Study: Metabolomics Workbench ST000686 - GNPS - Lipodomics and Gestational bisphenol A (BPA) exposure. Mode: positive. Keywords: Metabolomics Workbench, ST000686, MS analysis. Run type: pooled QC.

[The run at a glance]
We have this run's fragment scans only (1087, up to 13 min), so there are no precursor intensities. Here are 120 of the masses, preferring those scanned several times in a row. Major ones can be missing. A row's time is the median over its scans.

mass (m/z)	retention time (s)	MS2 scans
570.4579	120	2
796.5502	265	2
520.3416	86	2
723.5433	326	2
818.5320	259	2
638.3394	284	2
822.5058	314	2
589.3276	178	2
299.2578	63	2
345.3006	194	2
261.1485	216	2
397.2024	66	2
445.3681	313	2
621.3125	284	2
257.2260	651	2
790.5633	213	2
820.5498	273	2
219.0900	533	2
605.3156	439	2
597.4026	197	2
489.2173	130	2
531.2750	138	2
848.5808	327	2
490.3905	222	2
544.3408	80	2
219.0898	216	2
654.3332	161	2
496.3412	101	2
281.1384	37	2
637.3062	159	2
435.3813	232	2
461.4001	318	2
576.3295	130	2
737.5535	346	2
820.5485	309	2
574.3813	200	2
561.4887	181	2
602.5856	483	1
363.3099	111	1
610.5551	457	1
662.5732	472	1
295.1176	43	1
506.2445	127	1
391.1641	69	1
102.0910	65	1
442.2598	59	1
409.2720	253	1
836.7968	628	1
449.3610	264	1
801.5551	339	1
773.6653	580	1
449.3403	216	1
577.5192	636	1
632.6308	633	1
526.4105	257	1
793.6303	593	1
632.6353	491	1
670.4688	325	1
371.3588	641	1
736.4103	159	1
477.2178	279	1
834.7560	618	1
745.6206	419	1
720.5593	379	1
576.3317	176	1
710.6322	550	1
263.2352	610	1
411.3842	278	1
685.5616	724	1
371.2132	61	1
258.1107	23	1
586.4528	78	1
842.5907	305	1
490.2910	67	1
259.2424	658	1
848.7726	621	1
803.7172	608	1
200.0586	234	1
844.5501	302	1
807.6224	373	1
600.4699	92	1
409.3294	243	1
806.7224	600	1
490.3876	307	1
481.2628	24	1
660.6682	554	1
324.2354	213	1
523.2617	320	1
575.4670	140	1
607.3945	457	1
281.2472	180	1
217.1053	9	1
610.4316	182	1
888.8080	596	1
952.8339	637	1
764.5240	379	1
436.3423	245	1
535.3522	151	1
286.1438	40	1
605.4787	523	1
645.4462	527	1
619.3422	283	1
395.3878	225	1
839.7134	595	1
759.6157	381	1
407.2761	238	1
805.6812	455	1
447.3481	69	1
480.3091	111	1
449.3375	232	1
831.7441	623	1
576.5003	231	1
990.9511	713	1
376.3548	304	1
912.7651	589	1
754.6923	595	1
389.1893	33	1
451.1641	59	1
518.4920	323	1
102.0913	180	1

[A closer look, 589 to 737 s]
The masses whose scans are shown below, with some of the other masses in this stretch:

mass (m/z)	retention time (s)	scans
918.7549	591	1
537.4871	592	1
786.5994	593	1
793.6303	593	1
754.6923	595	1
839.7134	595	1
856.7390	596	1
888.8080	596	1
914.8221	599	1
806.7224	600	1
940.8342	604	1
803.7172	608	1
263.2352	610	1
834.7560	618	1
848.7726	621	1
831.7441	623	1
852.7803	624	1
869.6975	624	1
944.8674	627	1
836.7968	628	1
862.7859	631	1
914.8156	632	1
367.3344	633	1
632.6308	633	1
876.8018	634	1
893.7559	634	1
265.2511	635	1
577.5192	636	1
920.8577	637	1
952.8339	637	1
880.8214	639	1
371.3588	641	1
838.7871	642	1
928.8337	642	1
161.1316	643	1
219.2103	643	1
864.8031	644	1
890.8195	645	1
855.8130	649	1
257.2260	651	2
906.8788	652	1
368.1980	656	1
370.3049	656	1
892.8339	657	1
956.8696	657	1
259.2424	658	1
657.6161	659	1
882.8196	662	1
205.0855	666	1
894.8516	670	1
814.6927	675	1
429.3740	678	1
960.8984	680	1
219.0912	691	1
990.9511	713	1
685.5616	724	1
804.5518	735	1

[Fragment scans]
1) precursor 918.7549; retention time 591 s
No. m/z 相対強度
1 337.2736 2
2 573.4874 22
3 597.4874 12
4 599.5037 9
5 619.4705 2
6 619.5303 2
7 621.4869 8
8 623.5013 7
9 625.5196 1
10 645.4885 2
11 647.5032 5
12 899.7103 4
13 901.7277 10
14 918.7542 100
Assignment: triacylglycerol; TG 56:9; C59H96O6; [M+NH4]+.
Peak assignments:
918.7542 C59H100NO6+ precursor
901.7277 C59H97O6+ loss of NH3
647.5032 C43H67O4+
645.4885 C43H65O4+
625.5196 C41H69O4+
623.5013 C41H67O4+
621.4869 C41H65O4+
619.5303 C39H71O5+
619.4705 C41H63O4+
599.5037 C39H67O4+
597.4874 C39H65O4+
573.4874 C37H65O4+
337.2736 C21H37O3+

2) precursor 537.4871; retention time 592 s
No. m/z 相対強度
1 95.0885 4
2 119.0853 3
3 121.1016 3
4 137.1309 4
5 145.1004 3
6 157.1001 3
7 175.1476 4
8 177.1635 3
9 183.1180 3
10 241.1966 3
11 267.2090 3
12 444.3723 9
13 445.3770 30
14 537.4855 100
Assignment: By mass alone: 157.1001 C12H13+, 145.1004 C11H13+, 121.1016 C9H13+, 119.0853 C9H11+. No formula scored well. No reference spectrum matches.

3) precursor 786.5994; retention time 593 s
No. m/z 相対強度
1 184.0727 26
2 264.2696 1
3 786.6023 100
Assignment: Composition C44H85NO8P+; not identified further. Confidence 0.94. Class: Glycerophospholipids.
Peak assignments:
786.6023 C44H85NO8P+ precursor
184.0727 C5H15NO4P+

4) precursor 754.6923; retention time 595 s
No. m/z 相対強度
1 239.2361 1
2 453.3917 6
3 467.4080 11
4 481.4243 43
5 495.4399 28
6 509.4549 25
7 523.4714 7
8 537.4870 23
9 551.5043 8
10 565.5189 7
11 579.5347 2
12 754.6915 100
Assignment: Level 3: TG 43:0 | C46H88O6 | [M+NH4]+.
Peak assignments:
754.6915 C46H92NO6+ precursor
579.5347 C37H71O4+
565.5189 C36H69O4+
551.5043 C35H67O4+
537.4870 C34H65O4+
523.4714 C33H63O4+
509.4549 C32H61O4+
495.4399 C31H59O4+
481.4243 C30H57O4+
467.4080 C29H55O4+
453.3917 C28H53O4+

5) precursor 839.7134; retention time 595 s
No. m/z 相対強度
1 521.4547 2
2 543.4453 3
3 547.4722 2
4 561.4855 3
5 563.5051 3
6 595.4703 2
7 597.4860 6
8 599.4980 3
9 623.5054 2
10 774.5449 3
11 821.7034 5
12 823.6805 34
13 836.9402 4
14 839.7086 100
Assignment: Tentative composition C54H95O6+.
Peak assignments:
839.7086 C54H95O6+ precursor
823.6805 C53H91O6+ loss of CH4
821.7034 C54H93O5+ loss of H2O
623.5054 C41H67O4+
597.4860 C39H65O4+
595.4703 C39H63O4+
563.5051 C36H67O4+
561.4855 C36H65O4+
547.4722 C35H63O4+
521.4547 C33H61O4+

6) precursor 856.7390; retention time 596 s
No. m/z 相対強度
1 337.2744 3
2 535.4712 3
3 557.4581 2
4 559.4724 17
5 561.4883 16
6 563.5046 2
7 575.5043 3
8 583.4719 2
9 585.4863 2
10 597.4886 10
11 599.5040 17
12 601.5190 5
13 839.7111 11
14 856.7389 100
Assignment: Lipid: TG 51:5 (C54H94O6, [M+NH4]+).
Peak assignments:
856.7389 C54H98NO6+ precursor
839.7111 C54H95O6+ loss of NH3
601.5190 C39H69O4+
599.5040 C39H67O4+
597.4886 C39H65O4+
585.4863 C38H65O4+
583.4719 C38H63O4+
575.5043 C37H67O4+
561.4883 C36H65O4+
559.4724 C36H63O4+
557.4581 C36H61O4+
535.4712 C34H63O4+
337.2744 C21H37O3+

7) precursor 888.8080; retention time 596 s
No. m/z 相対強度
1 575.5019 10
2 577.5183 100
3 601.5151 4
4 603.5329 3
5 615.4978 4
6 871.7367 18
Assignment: Likely formula C56H102O6 ([M+NH4]+, ion C56H106NO6+). Confidence 0.91.
Peak assignments:
601.5151 C39H69O4+
577.5183 C37H69O4+
575.5019 C37H67O4+

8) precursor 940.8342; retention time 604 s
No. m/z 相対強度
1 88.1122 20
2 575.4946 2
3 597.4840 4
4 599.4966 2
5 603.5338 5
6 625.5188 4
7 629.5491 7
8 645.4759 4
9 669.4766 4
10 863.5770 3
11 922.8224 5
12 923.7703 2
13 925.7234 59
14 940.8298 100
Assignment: Tentative composition C60H110NO6+.

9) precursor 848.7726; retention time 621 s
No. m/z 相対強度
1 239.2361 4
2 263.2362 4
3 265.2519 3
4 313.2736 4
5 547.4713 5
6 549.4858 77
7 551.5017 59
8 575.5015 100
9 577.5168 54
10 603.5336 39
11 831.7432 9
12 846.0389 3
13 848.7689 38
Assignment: Level 3: TG 50:2 | C53H98O6 | [M+NH4]+.
Peak assignments:
848.7689 C53H102NO6+ precursor
831.7432 C53H99O6+ loss of NH3
603.5336 C39H71O4+
577.5168 C37H69O4+
575.5015 C37H67O4+
551.5017 C35H67O4+
549.4858 C35H65O4+
547.4713 C35H63O4+

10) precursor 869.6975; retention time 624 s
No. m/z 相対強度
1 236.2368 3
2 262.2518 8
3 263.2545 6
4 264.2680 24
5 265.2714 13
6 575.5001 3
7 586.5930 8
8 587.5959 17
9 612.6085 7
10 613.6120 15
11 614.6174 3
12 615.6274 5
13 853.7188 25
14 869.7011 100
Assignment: Appears at about the same time as scan 9, and the two masses fit one molecule, C53H98O6, as [M+NH4]+ there and [M+K]+ here. So this ion is probably C53H98KO6+.

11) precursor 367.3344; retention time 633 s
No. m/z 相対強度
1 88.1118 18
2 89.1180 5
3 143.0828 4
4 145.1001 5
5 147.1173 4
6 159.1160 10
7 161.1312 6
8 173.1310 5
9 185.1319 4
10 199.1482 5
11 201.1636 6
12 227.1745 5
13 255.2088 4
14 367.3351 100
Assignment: By mass alone: 159.1160 C12H15+, 147.1173 C11H15+, 145.1001 C11H13+, 88.1118 C5H14N+. No formula scored well. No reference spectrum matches.

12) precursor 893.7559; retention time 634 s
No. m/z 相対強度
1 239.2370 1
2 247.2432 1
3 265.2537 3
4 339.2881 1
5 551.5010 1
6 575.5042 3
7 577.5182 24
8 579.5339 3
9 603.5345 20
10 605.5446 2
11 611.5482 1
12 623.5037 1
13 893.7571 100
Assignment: Tentative composition C56H102NaO6+. Confidence 0.54.
Peak assignments:
893.7571 C56H102NaO6+ precursor
605.5446 C37H74NaO4+
575.5042 C37H67O4+
265.2537 C18H33O+
239.2370 C16H31O+

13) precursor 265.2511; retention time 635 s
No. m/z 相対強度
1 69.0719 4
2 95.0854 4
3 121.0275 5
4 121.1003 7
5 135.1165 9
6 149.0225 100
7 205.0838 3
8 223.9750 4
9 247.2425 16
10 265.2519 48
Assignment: Composition C18H33O+; not identified further. Some main peaks are unassigned, so the spectrum may be mixed.

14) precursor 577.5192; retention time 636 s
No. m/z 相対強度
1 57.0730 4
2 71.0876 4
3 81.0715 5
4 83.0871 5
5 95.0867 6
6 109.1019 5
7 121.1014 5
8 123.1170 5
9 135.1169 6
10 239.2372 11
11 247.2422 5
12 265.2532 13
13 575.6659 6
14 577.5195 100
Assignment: Tentative composition C37H69O4+.
Peak assignments:
577.5195 C37H69O4+ precursor
265.2532 C18H33O+
247.2422 C18H31+
239.2372 C16H31O+
135.1169 C10H15+
123.1170 C9H15+
121.1014 C9H13+
109.1019 C8H13+

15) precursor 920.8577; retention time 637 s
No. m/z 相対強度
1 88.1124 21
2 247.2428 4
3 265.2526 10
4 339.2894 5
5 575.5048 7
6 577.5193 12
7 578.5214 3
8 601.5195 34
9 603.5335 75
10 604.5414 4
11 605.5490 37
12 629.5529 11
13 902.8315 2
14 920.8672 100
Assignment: Tentative composition C58H114NO6+.

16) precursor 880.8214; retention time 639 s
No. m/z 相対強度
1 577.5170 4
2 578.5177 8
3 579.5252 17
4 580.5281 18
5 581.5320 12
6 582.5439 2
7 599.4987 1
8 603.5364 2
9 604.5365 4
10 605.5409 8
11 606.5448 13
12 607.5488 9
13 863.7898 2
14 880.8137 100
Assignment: Tentative composition C55H108NO6+. What was isolated is the M+2 isotope of that ion.

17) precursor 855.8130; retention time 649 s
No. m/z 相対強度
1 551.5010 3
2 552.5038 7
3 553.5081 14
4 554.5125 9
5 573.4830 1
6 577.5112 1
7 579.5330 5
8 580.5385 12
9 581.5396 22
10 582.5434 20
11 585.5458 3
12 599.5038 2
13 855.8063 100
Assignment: No formula scored well. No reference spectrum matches. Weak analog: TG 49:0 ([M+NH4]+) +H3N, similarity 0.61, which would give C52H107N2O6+.

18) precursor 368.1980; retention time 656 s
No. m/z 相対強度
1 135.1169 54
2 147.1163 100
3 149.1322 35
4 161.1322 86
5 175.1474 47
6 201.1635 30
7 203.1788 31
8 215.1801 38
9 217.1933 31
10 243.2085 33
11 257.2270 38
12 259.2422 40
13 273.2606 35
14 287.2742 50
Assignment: By mass alone: 161.1322 C12H17+, 149.1322 C11H17+, 147.1163 C11H15+, 135.1169 C10H15+. No formula scored well. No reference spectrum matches.

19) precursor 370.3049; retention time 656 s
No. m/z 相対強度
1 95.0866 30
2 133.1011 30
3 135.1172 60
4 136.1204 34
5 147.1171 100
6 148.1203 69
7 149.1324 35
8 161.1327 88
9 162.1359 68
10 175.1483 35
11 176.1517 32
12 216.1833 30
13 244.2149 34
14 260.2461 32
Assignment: By mass alone: 161.1327 C12H17+, 149.1324 C11H17+, 147.1171 C11H15+, 135.1172 C10H15+, 133.1011 C10H13+. No formula scored well. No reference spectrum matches.

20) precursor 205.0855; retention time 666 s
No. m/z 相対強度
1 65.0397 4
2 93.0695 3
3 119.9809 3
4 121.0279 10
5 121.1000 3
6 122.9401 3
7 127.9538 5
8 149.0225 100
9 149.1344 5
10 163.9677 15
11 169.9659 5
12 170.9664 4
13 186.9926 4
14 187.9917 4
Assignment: Likely Monobutyl phthalate, CCCCOC(=O)c1ccccc1C(=O)O or a close isomer (C12H14O4, [M+H-H2O]+). Confidence 0.81. Class: Benzene and substituted derivatives.
Chance of each structure for C12H14O4 [M+H-H2O]+:
Monobutyl phthalate, CCCCOC(=O)c1ccccc1C(=O)O 0.39
other 0.61
Peak assignments:
149.0225 C8H5O3+ loss of C4H8
121.0279 C7H5O2+ loss of C5H8O

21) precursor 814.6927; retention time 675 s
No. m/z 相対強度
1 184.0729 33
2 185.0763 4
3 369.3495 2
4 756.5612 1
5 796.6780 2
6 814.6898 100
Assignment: A weak lead: SM 42:2;O2, C47H93N2O6P, [M+H]+. What was isolated is the M+1 isotope of that ion. Confidence 0.54.

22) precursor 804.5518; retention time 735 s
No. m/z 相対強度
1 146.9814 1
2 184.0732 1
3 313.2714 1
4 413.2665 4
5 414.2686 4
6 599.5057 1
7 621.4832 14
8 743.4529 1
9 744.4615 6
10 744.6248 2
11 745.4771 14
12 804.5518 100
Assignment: Likely formula C44H80NO8P ([M+Na]+, ion C44H80NNaO8P+). Confidence 0.70. Class: Glycerophospholipids.
Peak assignments:
804.5518 C44H80NNaO8P+ precursor
745.4771 C41H71NaO8P+ loss of C3H9N
146.9814 C2H5NaO4P+

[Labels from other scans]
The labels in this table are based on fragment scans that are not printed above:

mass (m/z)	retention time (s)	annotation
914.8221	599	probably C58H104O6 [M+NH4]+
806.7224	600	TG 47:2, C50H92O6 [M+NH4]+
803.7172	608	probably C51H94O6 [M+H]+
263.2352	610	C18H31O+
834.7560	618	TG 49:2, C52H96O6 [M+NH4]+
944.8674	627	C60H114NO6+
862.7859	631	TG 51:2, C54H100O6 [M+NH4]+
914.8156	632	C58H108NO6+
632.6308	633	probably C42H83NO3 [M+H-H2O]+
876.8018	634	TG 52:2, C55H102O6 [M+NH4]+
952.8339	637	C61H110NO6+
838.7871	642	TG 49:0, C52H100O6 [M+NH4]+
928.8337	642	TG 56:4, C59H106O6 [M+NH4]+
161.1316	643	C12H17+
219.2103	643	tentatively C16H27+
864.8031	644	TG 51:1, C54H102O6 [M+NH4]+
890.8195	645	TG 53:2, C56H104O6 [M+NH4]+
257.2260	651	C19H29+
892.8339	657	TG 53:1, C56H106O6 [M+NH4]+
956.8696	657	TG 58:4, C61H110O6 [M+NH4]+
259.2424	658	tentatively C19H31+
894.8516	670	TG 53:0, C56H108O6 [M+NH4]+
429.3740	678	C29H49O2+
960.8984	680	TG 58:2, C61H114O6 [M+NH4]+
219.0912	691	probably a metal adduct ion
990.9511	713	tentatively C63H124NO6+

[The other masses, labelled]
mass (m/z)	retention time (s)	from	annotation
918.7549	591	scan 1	TG 56:9, C59H96O6 [M+NH4]+
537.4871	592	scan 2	unlabelled
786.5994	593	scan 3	C44H85NO8P+
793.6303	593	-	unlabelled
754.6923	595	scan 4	TG 43:0, C46H88O6 [M+NH4]+
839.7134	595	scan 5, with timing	probably [M+H]+ of the molecule that gives 856.7390 (TG 51:5)
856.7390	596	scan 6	TG 51:5, C54H94O6 [M+NH4]+
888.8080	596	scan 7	probably C56H102O6 [M+NH4]+
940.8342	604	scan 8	tentatively C60H110NO6+
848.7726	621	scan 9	TG 50:2, C53H98O6 [M+NH4]+
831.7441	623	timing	probably [M+H]+ of the molecule that gives 848.7726 (TG 50:2)
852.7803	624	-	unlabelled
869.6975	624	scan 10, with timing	probably [M+K]+ of the molecule that gives 848.7726 (TG 50:2)
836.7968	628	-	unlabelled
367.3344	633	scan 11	unlabelled
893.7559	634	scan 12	tentatively C56H102NaO6+
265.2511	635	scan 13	probably C18H33O+ (the spectrum may be mixed)
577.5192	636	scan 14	tentatively C37H69O4+
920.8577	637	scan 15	tentatively C58H114NO6+
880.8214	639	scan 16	perhaps an isotope peak of C55H108NO6+
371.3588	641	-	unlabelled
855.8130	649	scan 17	unlabelled
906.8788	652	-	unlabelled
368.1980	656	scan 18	unlabelled
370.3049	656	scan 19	unlabelled
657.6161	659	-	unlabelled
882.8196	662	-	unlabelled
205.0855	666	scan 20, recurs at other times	likely Monobutyl phthalate or an isomer, C12H14O4 [M+H-H2O]+, usually a lab contaminant (perhaps background, or a peak's tail)
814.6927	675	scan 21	perhaps an isotope peak of C47H94N2O6P+
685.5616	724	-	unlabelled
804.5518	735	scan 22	probably C44H80NO8P [M+Na]+

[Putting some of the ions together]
- At 596 s, 2 masses probably come from one molecule, TG 51:5 (C54H94O6): 856.7390 [M+NH4]+ and 839.7134 [M+H]+.
- At 621 s, 3 masses probably come from one molecule, TG 50:2 (C53H98O6): 848.7726 [M+NH4]+, 831.7441 [M+H]+ and 869.6975 [M+K]+.